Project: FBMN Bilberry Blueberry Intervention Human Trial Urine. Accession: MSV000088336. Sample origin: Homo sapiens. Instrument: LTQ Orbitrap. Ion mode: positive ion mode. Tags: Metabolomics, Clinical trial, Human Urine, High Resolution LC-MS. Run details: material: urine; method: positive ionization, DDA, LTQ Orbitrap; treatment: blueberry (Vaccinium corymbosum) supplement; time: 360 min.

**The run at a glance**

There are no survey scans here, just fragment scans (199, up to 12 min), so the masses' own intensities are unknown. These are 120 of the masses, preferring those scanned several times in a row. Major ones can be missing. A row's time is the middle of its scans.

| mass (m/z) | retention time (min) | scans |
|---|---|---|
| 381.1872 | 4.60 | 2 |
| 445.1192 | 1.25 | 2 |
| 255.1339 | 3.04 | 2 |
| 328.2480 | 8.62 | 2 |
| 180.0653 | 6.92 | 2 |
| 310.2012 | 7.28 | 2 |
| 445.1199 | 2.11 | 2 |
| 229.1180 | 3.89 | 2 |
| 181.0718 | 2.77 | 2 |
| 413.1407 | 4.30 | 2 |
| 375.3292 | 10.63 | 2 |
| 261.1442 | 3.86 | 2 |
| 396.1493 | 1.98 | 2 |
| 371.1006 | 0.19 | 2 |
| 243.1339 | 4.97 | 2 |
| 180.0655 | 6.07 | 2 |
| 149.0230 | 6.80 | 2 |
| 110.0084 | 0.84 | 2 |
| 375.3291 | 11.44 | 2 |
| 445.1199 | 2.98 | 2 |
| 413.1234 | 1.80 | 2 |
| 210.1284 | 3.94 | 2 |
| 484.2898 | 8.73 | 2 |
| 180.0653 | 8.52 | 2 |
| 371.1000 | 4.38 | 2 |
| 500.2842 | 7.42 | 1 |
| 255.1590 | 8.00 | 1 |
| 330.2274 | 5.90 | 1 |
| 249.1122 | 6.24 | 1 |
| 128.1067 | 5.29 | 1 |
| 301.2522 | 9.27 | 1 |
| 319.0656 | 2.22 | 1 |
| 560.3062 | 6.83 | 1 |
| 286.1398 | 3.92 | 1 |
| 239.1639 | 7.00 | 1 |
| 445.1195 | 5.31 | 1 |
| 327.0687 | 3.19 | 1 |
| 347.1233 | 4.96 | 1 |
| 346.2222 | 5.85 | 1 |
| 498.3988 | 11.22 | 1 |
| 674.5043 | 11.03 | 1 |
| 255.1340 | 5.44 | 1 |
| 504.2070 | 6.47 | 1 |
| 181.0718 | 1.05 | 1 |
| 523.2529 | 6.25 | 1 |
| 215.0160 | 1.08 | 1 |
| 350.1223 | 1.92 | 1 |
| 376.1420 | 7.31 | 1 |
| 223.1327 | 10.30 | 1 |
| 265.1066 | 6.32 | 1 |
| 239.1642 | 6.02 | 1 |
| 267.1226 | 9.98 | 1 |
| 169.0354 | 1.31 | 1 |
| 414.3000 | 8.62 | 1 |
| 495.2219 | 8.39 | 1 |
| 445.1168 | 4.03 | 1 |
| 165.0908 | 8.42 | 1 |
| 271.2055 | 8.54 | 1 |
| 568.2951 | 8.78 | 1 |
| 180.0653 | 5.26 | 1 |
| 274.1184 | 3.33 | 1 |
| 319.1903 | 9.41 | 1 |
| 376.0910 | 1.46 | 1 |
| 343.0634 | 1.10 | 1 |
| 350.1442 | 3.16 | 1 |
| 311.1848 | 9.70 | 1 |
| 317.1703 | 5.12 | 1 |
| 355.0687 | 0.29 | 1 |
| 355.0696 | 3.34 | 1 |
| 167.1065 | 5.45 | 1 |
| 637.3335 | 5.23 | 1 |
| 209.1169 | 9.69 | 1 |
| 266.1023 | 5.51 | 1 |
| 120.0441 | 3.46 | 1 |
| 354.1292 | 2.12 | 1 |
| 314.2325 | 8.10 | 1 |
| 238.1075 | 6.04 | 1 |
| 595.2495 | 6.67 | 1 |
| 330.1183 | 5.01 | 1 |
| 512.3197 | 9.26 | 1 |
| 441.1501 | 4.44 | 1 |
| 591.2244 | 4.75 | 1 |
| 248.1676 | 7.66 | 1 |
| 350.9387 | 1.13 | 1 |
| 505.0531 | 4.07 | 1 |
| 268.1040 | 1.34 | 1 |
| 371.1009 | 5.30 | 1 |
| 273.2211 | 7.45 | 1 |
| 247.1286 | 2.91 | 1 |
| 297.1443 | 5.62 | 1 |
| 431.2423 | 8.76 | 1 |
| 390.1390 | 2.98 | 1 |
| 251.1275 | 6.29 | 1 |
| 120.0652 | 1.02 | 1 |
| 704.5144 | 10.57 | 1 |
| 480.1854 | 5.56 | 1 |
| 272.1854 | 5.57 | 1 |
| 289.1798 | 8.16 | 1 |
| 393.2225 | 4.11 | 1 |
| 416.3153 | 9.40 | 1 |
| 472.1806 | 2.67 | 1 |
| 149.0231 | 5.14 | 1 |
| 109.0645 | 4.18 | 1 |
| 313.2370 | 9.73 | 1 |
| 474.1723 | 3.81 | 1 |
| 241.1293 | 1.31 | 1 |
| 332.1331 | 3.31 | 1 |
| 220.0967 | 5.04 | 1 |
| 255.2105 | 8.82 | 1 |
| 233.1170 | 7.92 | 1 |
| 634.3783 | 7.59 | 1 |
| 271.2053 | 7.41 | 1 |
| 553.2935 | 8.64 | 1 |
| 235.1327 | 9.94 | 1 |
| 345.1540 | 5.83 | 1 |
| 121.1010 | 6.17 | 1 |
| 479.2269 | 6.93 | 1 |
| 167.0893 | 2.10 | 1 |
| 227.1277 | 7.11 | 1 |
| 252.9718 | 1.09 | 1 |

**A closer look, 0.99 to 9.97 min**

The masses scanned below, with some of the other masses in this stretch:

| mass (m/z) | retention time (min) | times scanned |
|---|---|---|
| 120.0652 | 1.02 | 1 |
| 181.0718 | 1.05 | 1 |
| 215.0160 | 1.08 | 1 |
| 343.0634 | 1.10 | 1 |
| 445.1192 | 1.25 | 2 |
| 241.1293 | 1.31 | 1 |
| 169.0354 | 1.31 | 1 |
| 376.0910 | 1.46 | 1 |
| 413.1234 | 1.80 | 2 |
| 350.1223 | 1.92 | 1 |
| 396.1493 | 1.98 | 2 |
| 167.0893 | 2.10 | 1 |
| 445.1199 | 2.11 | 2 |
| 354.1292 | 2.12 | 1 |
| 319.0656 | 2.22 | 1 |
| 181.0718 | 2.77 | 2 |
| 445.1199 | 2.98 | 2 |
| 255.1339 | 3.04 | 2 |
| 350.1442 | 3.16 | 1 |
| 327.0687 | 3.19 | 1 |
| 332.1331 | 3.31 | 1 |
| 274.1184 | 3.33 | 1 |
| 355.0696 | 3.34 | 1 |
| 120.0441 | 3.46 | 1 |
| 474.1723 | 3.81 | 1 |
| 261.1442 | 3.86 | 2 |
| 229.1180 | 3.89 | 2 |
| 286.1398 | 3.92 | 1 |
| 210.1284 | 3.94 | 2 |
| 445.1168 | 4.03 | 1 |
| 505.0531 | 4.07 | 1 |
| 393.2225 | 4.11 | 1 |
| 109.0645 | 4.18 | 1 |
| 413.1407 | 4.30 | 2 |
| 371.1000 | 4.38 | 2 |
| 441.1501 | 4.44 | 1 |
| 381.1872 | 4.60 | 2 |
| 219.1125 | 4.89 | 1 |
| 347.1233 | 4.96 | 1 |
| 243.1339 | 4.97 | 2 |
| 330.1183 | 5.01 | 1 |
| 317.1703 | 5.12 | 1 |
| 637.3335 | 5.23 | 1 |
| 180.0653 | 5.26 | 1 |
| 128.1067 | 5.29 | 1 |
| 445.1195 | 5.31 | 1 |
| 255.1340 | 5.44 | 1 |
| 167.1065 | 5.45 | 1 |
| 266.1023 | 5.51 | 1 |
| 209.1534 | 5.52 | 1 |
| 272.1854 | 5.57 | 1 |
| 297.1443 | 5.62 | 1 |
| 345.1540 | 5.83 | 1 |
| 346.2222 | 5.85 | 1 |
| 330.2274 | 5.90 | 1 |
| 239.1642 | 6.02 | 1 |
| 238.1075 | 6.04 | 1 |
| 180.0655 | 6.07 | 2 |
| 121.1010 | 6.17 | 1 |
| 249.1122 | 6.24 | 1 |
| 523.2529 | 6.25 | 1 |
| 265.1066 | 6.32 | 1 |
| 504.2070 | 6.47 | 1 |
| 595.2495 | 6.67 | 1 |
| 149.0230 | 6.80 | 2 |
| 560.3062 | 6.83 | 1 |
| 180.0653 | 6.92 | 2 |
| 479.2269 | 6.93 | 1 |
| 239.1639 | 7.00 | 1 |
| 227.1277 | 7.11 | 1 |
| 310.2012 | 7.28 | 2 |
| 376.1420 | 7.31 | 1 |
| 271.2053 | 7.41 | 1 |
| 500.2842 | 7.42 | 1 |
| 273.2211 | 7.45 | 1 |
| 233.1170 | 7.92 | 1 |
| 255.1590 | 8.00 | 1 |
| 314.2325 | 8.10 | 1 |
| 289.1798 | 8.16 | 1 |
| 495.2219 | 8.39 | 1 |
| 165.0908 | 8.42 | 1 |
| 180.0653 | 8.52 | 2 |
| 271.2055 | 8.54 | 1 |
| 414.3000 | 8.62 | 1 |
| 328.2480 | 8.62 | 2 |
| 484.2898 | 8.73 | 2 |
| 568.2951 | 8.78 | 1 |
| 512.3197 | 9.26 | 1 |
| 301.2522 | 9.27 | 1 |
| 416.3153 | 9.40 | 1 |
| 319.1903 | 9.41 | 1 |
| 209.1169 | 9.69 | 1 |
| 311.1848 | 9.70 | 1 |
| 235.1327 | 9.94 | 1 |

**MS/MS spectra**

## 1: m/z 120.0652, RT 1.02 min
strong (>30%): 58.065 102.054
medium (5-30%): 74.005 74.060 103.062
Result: Composition C4H10NO3+; not identified further. Likely class: Carboxylic acids and derivatives.
Fragment ions: 102.054 C4H8NO2+ (H2O lost); 74.060 C3H8NO+ (CH2O2 lost); 58.065 C3H8N+ (CH2O3 lost)
Chance of each structure for C4H9NO3 [M+H]+: 2-hydroxy-N,N-dimethyl-2-oxoethanamine oxide, C[N+](C)([O-])CC(=O)O (in silico) 7%; 2-[hydroxy(methyl)amino]propanoic acid, CC(C(=O)O)N(C)O (in silico) 4%; not listed 89%

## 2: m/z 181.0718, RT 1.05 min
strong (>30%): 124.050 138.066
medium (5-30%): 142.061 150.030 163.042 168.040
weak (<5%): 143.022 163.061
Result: C7H9N4O2+; most likely C7H8N4O2 as [M+H]+. No structure assigned.
Fragment ions: 163.061 C7H7N4O+ (H2O lost); 150.030 C6H4N3O2+ (CH5N lost); 142.061 C5H8N3O2+ (C2HN lost); 138.066 C6H8N3O+ (HNCO lost); 124.050 C5H6N3O+ (C2H3NO lost)
Chance of each structure for C7H8N4O2 [M+H]+: 1-methyl-8-methylidene-7,9-dihydro-3H-purine-2,6-dione, C=C1Nc2[nH]c(=O)n(C)c(=O)c2N1 8%; Paraxanthine, Cn1c(O)nc2ncn(C)c2c1=O 7%; 1,9-dimethyl-3H-purine-2,6-dione, Cn1c(=O)[nH]c2c(ncn2C)c1=O 5%; 1-methyl-4a,8a-dihydropteridine-2,4-dione, CN1C(=O)NC(=O)C2N=CC=NC21 5%; not listed 75%

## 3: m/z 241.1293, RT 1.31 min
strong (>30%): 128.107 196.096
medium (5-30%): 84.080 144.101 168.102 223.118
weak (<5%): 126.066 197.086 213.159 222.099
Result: C10H17N4O3+; most likely C10H16N4O3 as [M+H]+. No structure assigned.

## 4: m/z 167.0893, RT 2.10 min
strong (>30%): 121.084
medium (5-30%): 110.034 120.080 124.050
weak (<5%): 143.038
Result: Composition C9H12NO2+; not identified further. The selected precursor is its M+1 isotope peak.

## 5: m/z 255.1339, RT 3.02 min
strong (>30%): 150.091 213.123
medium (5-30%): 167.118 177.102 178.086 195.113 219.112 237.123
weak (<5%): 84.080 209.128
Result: C12H19N2O4+; most likely C12H18N2O4 as [M+H]+. No structure assigned. Likely class: Carboxylic acids and derivatives.
Fragment ions: 237.123 C12H17N2O3+ (H2O lost); 219.112 C12H15N2O2+ (2 H2O lost); 213.123 C10H17N2O3+ (C2H2O lost); 195.113 C10H15N2O2+ (C2H4O2 lost); 178.086 C10H12NO2+ (C2H7NO2 lost); 177.102 C10H13N2O+ (C2H6O3 lost); 167.118 C9H15N2O+ (C3H4O3 lost); 150.091 C9H12NO+ (C3H7NO3 lost)
Chance of each structure for C12H18N2O4 [M+H]+: 2-acetamido-6-(5-oxo-2H-pyrrol-1-yl)hexanoic acid, CC(=O)NC(CCCCN1CC=CC1=O)C(=O)O 10%; CC#CC(=O)NCCCCC(NC(C)=O)C(=O)O (in silico) 6%; not listed 84%

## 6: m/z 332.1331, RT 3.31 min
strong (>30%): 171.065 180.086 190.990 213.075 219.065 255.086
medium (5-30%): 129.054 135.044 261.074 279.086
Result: Losses from the precursor: C8H13NO5 to 129.054.

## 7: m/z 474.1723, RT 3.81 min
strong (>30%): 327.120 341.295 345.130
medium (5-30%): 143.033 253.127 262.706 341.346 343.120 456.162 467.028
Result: Tentatively Folinic acid, Nc1nc(=O)c2c([nH]1)NCC(CNc1ccc(C(=O)NC(CCC(=O)O)C(=O)O)cc1)N2C=O or a related isomer (C20H23N7O7, [M+H]+).
Fragment ions: 456.162 C20H22N7O6+ (H2O lost); 345.130 C15H17N6O4+ (C5H7NO3 lost); 327.120 C15H15N6O3+ (C5H9NO4 lost)
Chance of each structure for C20H23N7O7 [M+H]+: Folinic acid, Nc1nc(=O)c2c([nH]1)NCC(CNc1ccc(C(=O)NC(CCC(=O)O)C(=O)O)cc1)N2C=O 35%; 10-Formyltetrahydrofolate, Nc1nc2c(c(=O)[nH]1)NC(CN(C=O)c1ccc(C(=O)NC(CCC(=O)O)C(=O)O)cc1)CN2 14%; N=c1nc(O)c2c([nH]1)N=CC(CNc1ccc(C(=O)NC(CCC(=O)O)C(=O)O)cc1)N2CO 4%; CN1C(=O)c2nc(N)nc(=O)n2CC1CNc1ccc(C(=O)NC(CCC(=O)O)C(=O)O)cc1 4%; not listed 43%

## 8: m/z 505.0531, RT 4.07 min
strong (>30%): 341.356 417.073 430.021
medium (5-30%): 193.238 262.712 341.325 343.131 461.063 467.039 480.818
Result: Losses from the precursor: CO2 to 461.063, C2H5NO2 to 430.021.

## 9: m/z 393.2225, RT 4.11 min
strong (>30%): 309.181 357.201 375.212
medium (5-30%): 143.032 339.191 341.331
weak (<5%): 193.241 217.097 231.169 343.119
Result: C17H33N2O8+; most likely C17H32N2O8 as [M+H]+. No structure assigned.
Fragment ions: 375.212 C17H31N2O7+ (H2O lost); 357.201 C17H29N2O6+ (2 H2O lost); 339.191 C17H27N2O5+ (3 H2O lost); 309.181 C16H25N2O4+

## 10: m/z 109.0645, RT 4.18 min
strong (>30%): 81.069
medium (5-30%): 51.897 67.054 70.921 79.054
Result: Composition C7H9O+; not identified further.
Fragment ions: 81.069 C6H9+ (CO lost); 79.054 C6H7+ (CH2O lost); 67.054 C5H7+ (C2H2O lost)

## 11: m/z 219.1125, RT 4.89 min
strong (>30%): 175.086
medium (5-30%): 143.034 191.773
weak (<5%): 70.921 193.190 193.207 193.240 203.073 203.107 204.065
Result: C12H15N2O2+; most likely C12H14N2O2 as [M+H]+. No structure assigned.
Fragment ions: 175.086 C10H11N2O+ (C2H4O lost)
Chance of each structure for C12H14N2O2 [M+H]+: Quazodine, CCc1ncnc2cc(OC)c(OC)cc12 13%; not listed 87%

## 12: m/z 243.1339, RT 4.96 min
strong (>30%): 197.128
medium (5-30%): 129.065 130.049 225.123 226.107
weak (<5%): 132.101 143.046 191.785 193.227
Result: C11H19N2O4+; most likely C11H18N2O4 as [M+H]+. No structure assigned. Likely class: Carboxylic acids and derivatives.
Fragment ions: 226.107 C11H16NO4+ (NH3 lost); 225.123 C11H17N2O3+ (H2O lost); 197.128 C10H17N2O2+ (CH2O2 lost); 132.101 C6H14NO2+ (C5H5NO2 lost); 130.049 C5H8NO3+ (C6H11NO lost); 129.065 C5H9N2O2+ (C6H10O2 lost)

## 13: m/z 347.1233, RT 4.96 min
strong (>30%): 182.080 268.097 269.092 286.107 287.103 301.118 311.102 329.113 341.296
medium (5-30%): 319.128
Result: C17H19N2O6+; most likely C17H18N2O6 as [M+H]+. No structure assigned.
Fragment ions: 329.113 C17H17N2O5+ (H2O lost); 319.128 C16H19N2O5+ (CO lost); 311.102 C17H15N2O4+ (2 H2O lost); 301.118 C16H17N2O4+ (CH2O2 lost); 287.103 C15H15N2O4+ (C2H4O2 lost); 286.107 C16H16NO4+ (CH3NO2 lost); 269.092 C15H13N2O3+ (C2H6O3 lost); 268.097 C16H14NO3+ (CH5NO3 lost); 182.080 C9H12NO3+ (C8H7NO3 lost)

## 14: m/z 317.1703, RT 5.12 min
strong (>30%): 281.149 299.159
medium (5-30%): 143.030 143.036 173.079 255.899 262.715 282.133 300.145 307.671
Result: C14H25N2O6+; most likely C14H24N2O6 as [M+H]+. No structure assigned.
Fragment ions: 299.159 C14H23N2O5+ (H2O lost); 282.133 C14H20NO5+ (H2O + NH3 lost); 281.149 C14H21N2O4+ (2 H2O lost)

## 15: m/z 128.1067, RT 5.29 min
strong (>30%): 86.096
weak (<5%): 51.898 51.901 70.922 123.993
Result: C7H14NO+; most likely C7H13NO as [M+H]+. No structure assigned.
Fragment ions: 86.096 C5H12N+ (C2H2O lost)
Chance of each structure for C7H13NO [M+H]+: 1-acetylpiperidine, CC(=O)N1CCCCC1 34%; not listed 66%

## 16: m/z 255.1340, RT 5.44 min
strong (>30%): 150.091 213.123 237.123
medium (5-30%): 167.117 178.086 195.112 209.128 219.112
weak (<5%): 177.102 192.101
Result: C12H19N2O4+; most likely C12H18N2O4 as [M+H]+. No structure assigned.
Fragment ions: 237.123 C12H17N2O3+ (H2O lost); 219.112 C12H15N2O2+ (2 H2O lost); 213.123 C10H17N2O3+ (C2H2O lost); 209.128 C11H17N2O2+ (CH2O2 lost); 195.112 C10H15N2O2+ (C2H4O2 lost); 192.101 C11H14NO2+ (CH5NO2 lost); 178.086 C10H12NO2+ (C2H7NO2 lost); 177.102 C10H13N2O+ (C2H6O3 lost); 167.117 C9H15N2O+ (C3H4O3 lost); 150.091 C9H12NO+ (C3H7NO3 lost)
Chance of each structure for C12H18N2O4 [M+H]+: 2-acetamido-6-(5-oxo-2H-pyrrol-1-yl)hexanoic acid, CC(=O)NC(CCCCN1CC=CC1=O)C(=O)O 10%; CC#CC(=O)NCCCCC(NC(C)=O)C(=O)O (in silico) 6%; not listed 84%

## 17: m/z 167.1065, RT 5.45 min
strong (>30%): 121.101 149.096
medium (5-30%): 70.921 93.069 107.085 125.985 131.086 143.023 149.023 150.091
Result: C10H15O2+; most likely C10H14O2 as [M+H]+. No structure assigned.
Fragment ions: 149.096 C10H13O+ (H2O lost); 131.086 C10H11+ (2 H2O lost); 121.101 C9H13+ (CH2O2 lost); 107.085 C8H11+ (C2H4O2 lost)

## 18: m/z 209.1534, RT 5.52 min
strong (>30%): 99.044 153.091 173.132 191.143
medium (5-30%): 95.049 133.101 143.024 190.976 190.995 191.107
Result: Composition C13H21O2+; not identified further.
Fragment ions: 191.143 C13H19O+ (H2O lost); 173.132 C13H17+ (2 H2O lost); 153.091 C9H13O2+ (C4H8 lost); 133.101 C10H13+ (C3H8O2 lost); 99.044 C5H7O2+ (C8H14 lost); 95.049 C6H7O+ (C7H14O lost)
Chance of each structure for C13H20O2 [M+H]+: CC1CC=C2C(C)(C)CC(=O)CC2(C)O1 11%; Theaspirone, CC1=CC(=O)CC(C)(C)C12CCC(C)O2 3%; not listed 86%

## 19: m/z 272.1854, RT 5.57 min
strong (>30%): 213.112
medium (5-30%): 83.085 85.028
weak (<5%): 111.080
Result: Composition C14H26NO4+; not identified further. Likely class: Fatty Acyls.
Fragment ions: 213.112 C11H17O4+ (C3H9N lost); 111.080 C7H11O+ (C7H15NO3 lost); 85.028 C4H5O2+ (C10H21NO2 lost); 83.085 C6H11+ (C8H15NO4 lost)

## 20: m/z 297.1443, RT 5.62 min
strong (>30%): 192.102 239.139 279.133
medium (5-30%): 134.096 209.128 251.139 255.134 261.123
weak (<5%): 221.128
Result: C14H21N2O5+; most likely C14H20N2O5 as [M+H]+. No structure assigned. Likely class: Carboxylic acids and derivatives.
Fragment ions: 279.133 C14H19N2O4+ (H2O lost); 261.123 C14H17N2O3+ (2 H2O lost); 255.134 C12H19N2O4+ (C2H2O lost); 251.139 C13H19N2O3+ (CH2O2 lost); 239.139 C12H19N2O3+ (C2H2O2 lost); 221.128 C12H17N2O2+ (C2H4O3 lost); 209.128 C11H17N2O2+ (C3H4O3 lost); 192.102 C11H14NO2+ (C3H7NO3 lost); 134.096 C9H12N+ (C5H9NO5 lost)

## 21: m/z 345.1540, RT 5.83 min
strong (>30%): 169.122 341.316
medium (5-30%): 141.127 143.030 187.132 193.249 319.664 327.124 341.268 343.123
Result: Best ion formula, uncertain: C16H25O8+.
Fragment ions: 187.132 C10H19O3+ (C6H6O5 lost); 169.122 C10H17O2+ (C6H8O6 lost); 141.127 C9H17O+

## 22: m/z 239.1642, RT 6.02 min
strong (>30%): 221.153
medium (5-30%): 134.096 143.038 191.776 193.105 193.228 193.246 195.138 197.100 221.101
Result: Composition C14H23O3+; not identified further.
Fragment ions: 221.153 C14H21O2+ (H2O lost); 195.138 C12H19O2+ (C2H4O lost)
Chance of each structure for C14H22O3 [M+H]+: Oxyphyllenodiol a, CC(C)C1CCC(=O)C2=C1C(O)C(C)(O)CC2 11%; 11-(3-oxocyclopropen-1-yl)undecanoic acid, O=C(O)CCCCCCCCCCc1cc1=O 3%; CC(C)C1CC23OC1(O)CC(=O)C2CCC3C 3%; not listed 83%

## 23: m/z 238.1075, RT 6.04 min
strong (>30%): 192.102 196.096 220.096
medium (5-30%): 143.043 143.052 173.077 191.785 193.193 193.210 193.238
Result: Composition C12H16NO4+; not identified further.
Fragment ions: 220.096 C12H14NO3+ (H2O lost); 196.096 C10H14NO3+ (C2H2O lost); 192.102 C11H14NO2+ (CH2O2 lost)

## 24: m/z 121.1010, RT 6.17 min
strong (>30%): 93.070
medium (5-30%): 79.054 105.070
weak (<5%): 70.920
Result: Composition C9H13+; not identified further.
Fragment ions: 105.070 C8H9+ (CH4 lost); 93.070 C7H9+ (C2H4 lost); 79.054 C6H7+ (C3H6 lost)

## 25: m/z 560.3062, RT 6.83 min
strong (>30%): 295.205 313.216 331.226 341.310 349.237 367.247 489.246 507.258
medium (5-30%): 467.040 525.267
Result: C27H46NO11+; most likely C27H42O11 as [M+NH4]+. No structure assigned. Likely class: Steroids and steroid derivatives.
Fragment ions: 525.267 C27H41O10+ (H2O + NH3 lost); 507.258 C27H39O9+ (2 H2O + NH3 lost); 489.246 C27H37O8+; 367.247 C21H35O5+ (C6H11NO6 lost); 349.237 C21H33O4+; 331.226 C21H31O3+; 295.205 C21H27O+
Chance of each structure for C27H42O11 [M+NH4]+: Cortolone-3-glucuronide, CC12CC(OC3OC(C(=O)O)C(O)C(O)C3O)CCC1CCC1C2C(=O)CC2(C)C1CCC2(O)C(O)CO 27%; CC12CCC(O)CC1CCC1C2C(O)CC2(C)C1CCC2(O)C(=O)COC1OC(C(=O)O)C(O)C(O)C1O 12%; CC12CCC(OC3OC(C(=O)O)C(O)C(O)C3O)CC1CCC1C2C(=O)CC2(C)C1CCC2(O)C(O)CO 10%; CC12CC(=O)C(OC3OC(C(=O)O)C(O)C(O)C3O)CC1CCC1C2C(O)CC2(C)C1CCC2(O)CCO 3%; not listed 48%

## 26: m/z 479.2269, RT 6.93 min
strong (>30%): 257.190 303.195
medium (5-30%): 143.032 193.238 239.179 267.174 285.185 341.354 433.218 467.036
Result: Composition C25H35O9+; not identified further.
Fragment ions: 303.195 C19H27O3+ (C6H8O6 lost); 285.185 C19H25O2+ (C6H10O7 lost); 267.174 C19H23O+; 257.190 C18H25O+; 239.179 C18H23+
Chance of each structure for C25H34O9 [M+H]+: 4-Hadg, CC12CCC3C(CCC4=C(OC5OC(C(=O)O)C(O)C(O)C5O)C(=O)CCC43C)C1CCC2=O 20%; not listed 80%

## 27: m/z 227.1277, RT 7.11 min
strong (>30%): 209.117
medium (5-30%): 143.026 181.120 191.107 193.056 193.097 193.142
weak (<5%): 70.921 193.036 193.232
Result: C12H19O4+; most likely C12H18O4 as [M+H]+. No structure assigned.
Fragment ions: 209.117 C12H17O3+ (H2O lost); 191.107 C12H15O2+ (2 H2O lost)

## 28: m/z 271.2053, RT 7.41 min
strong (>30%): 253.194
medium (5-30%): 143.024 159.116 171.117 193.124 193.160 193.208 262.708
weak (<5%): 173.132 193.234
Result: Composition C19H27O+; not identified further.
Fragment ions: 253.194 C19H25+ (H2O lost); 173.132 C13H17+ (C6H10O lost); 171.117 C13H15+ (C6H12O lost); 159.116 C12H15+ (C7H12O lost)
Chance of each structure: CC1=CC2=CCC3C(CCC4(C)C(=O)CCC34)C2CC1 as [M+H]+ 11%; Androsta-3,5-dien-17-one, CC12CCC3C(CC=C4C=CCCC43C)C1CCC2=O as [M+H]+ 7%; 3beta-Hydroxy-5-androsten-16-one, CC12CCC3C(CC=C4CC(O)CCC43C)C1CC(=O)C2 as [M+H-H2O]+ 7%; Dehydroepiandrosterone, CC12CCC3C(CC=C4CC(O)CCC43C)C1CCC2=O as [M+H-H2O]+ 4%; not listed 71%

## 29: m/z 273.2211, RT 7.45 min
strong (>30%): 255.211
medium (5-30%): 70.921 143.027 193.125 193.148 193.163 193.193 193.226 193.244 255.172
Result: C19H29O+; most likely C19H28O as [M+H]+. No structure assigned. Some main peaks are unassigned, so the spectrum may be mixed.

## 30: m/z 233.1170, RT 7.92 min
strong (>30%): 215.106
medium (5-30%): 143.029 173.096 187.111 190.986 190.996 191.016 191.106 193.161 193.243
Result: C14H17O3+; most likely C14H16O3 as [M+H]+. No structure assigned.
Fragment ions: 215.106 C14H15O2+ (H2O lost); 191.106 C12H15O2+ (C2H2O lost); 187.111 C13H15O+ (CH2O2 lost); 173.096 C12H13O+ (C2H4O2 lost)

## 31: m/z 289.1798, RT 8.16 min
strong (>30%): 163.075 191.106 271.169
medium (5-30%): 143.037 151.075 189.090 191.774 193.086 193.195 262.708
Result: Composition C18H25O3+; not identified further.
Fragment ions: 271.169 C18H23O2+ (H2O lost); 193.086 C11H13O3+ (C7H12 lost); 191.106 C12H15O2+ (C6H10O lost); 189.090 C12H13O2+ (C6H12O lost); 163.075 C10H11O2+ (C8H14O lost); 151.075 C9H11O2+ (C9H14O lost)

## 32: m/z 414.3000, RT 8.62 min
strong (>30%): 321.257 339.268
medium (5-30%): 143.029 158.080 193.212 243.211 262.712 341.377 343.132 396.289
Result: Composition C26H40NO3+; not identified further. Likely class: Steroids and steroid derivatives.
Fragment ions: 396.289 C26H38NO2+ (H2O lost); 339.268 C24H35O+ (C2H5NO2 lost); 321.257 C24H33+ (C2H7NO3 lost); 158.080 C7H12NO3+

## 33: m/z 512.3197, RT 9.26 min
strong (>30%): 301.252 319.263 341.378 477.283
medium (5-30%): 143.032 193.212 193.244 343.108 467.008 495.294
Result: Losses from the precursor: NH3 to 495.294, H2O + NH3 to 477.283. Candidate ion formulas, none certain: C27H46NO8+, score 0.18.

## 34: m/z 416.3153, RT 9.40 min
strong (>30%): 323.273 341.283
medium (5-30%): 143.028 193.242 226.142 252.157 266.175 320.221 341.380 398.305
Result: Composition C26H42NO3+; not identified further.
Fragment ions: 398.305 C26H40NO2+ (H2O lost); 341.283 C24H37O+ (C2H5NO2 lost); 323.273 C24H35+ (C2H7NO3 lost); 320.221 C19H30NO3+ (C7H12 lost); 266.175 C15H24NO3+ (C11H18 lost)

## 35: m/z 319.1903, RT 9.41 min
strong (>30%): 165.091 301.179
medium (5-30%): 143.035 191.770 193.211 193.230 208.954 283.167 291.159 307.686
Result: Composition C19H27O4+; not identified further.
Fragment ions: 301.179 C19H25O3+ (H2O lost); 291.159 C17H23O4+ (C2H4 lost); 165.091 C10H13O2+ (C9H14O2 lost)

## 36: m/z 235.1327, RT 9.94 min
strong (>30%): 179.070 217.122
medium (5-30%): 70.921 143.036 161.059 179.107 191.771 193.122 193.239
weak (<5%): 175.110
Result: Composition C14H19O3+; not identified further.
Fragment ions: 217.122 C14H17O2+ (H2O lost); 193.122 C12H17O2+ (C2H2O lost); 179.107 C11H15O2+ (C3H4O lost); 179.070 C10H11O3+ (C4H8 lost); 161.059 C10H9O2+ (C4H10O lost)

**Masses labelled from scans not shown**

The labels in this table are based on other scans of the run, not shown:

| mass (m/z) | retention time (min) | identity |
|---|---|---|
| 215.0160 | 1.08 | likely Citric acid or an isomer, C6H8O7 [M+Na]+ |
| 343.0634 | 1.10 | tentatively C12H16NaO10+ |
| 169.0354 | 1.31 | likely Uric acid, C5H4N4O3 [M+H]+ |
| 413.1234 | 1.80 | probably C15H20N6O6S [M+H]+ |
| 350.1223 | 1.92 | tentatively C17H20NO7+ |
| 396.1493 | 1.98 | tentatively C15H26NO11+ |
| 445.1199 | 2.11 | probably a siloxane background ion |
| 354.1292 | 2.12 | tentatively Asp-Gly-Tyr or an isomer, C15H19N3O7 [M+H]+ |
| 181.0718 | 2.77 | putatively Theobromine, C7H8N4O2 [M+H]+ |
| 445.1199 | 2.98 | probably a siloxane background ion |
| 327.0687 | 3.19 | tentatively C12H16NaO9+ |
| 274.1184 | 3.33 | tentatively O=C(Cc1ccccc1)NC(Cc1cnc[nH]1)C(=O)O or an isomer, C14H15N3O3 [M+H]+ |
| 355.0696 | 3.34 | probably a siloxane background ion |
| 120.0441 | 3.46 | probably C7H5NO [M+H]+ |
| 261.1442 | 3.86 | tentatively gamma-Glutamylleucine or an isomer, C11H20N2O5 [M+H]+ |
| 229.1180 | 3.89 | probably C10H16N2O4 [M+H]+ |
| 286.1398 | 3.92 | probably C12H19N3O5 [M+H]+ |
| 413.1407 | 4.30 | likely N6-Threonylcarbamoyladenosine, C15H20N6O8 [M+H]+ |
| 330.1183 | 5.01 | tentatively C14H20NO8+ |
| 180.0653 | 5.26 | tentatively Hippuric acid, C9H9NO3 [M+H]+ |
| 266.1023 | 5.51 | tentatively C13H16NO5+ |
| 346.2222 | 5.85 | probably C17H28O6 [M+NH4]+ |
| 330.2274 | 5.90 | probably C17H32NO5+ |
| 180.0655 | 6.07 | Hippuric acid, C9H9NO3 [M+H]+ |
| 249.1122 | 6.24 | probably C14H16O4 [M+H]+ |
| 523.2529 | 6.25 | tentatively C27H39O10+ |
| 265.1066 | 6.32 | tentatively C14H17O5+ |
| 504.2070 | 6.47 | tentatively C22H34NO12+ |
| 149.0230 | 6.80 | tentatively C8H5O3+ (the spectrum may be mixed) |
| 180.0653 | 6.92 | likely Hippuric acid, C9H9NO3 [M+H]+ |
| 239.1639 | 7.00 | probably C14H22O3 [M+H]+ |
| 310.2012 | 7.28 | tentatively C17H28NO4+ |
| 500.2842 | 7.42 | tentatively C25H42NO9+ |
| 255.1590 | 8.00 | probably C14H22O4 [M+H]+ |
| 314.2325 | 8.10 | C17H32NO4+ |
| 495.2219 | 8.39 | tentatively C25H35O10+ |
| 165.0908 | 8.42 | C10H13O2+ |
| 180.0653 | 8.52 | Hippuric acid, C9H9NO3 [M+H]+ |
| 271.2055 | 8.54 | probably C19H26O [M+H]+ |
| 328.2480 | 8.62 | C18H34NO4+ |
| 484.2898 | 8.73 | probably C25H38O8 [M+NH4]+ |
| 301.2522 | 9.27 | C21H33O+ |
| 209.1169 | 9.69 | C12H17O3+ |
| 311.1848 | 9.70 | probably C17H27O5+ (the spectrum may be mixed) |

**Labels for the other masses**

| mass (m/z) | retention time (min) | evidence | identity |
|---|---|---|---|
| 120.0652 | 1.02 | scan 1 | C4H10NO3+ |
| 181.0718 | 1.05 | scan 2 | probably C7H8N4O2 [M+H]+ |
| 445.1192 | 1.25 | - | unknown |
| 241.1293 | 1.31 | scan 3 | probably C10H16N4O3 [M+H]+ |
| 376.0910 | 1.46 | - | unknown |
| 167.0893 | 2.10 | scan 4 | perhaps an isotope peak of C9H12NO2+ |
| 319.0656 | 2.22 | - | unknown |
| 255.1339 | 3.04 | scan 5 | probably C12H18N2O4 [M+H]+ |
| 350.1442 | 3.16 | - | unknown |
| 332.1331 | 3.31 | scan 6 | unknown |
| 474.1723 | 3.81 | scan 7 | tentatively Folinic acid or an isomer, C20H23N7O7 [M+H]+ |
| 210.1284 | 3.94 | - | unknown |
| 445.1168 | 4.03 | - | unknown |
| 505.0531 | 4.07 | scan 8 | unknown |
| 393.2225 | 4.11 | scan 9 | probably C17H32N2O8 [M+H]+ |
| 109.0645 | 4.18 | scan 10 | C7H9O+ |
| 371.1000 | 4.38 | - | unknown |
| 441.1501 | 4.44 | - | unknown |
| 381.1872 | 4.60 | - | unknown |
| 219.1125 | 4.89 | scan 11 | probably C12H14N2O2 [M+H]+ |
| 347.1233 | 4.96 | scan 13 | probably C17H18N2O6 [M+H]+ |
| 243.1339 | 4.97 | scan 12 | probably C11H18N2O4 [M+H]+ |
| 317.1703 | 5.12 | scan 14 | probably C14H24N2O6 [M+H]+ |
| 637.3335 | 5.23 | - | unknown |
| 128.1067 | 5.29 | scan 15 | probably C7H13NO [M+H]+ |
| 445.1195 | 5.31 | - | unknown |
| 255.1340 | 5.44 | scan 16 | probably C12H18N2O4 [M+H]+ |
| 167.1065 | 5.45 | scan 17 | probably C10H14O2 [M+H]+ |
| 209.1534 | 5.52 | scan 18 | C13H21O2+ |
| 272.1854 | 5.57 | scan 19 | C14H26NO4+ |
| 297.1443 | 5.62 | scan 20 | probably C14H20N2O5 [M+H]+ |
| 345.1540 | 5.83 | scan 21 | tentatively C16H25O8+ |
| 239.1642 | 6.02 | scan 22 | C14H23O3+ |
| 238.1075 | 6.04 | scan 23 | C12H16NO4+ |
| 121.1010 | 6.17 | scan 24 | C9H13+ |
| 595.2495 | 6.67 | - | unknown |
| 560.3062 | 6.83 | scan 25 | probably C27H42O11 [M+NH4]+ |
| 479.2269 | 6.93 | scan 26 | C25H35O9+ |
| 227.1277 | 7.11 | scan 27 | probably C12H18O4 [M+H]+ |
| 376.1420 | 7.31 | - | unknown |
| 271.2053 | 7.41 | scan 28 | C19H27O+ |
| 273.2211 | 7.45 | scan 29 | probably C19H28O [M+H]+ (the spectrum may be mixed) |
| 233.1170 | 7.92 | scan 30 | probably C14H16O3 [M+H]+ |
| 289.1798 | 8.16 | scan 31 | C18H25O3+ |
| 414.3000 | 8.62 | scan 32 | C26H40NO3+ |
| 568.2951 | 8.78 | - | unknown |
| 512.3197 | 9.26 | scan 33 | unknown |
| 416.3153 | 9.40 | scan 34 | C26H42NO3+ |
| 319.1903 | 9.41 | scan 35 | C19H27O4+ |
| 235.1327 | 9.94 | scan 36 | C14H19O3+ |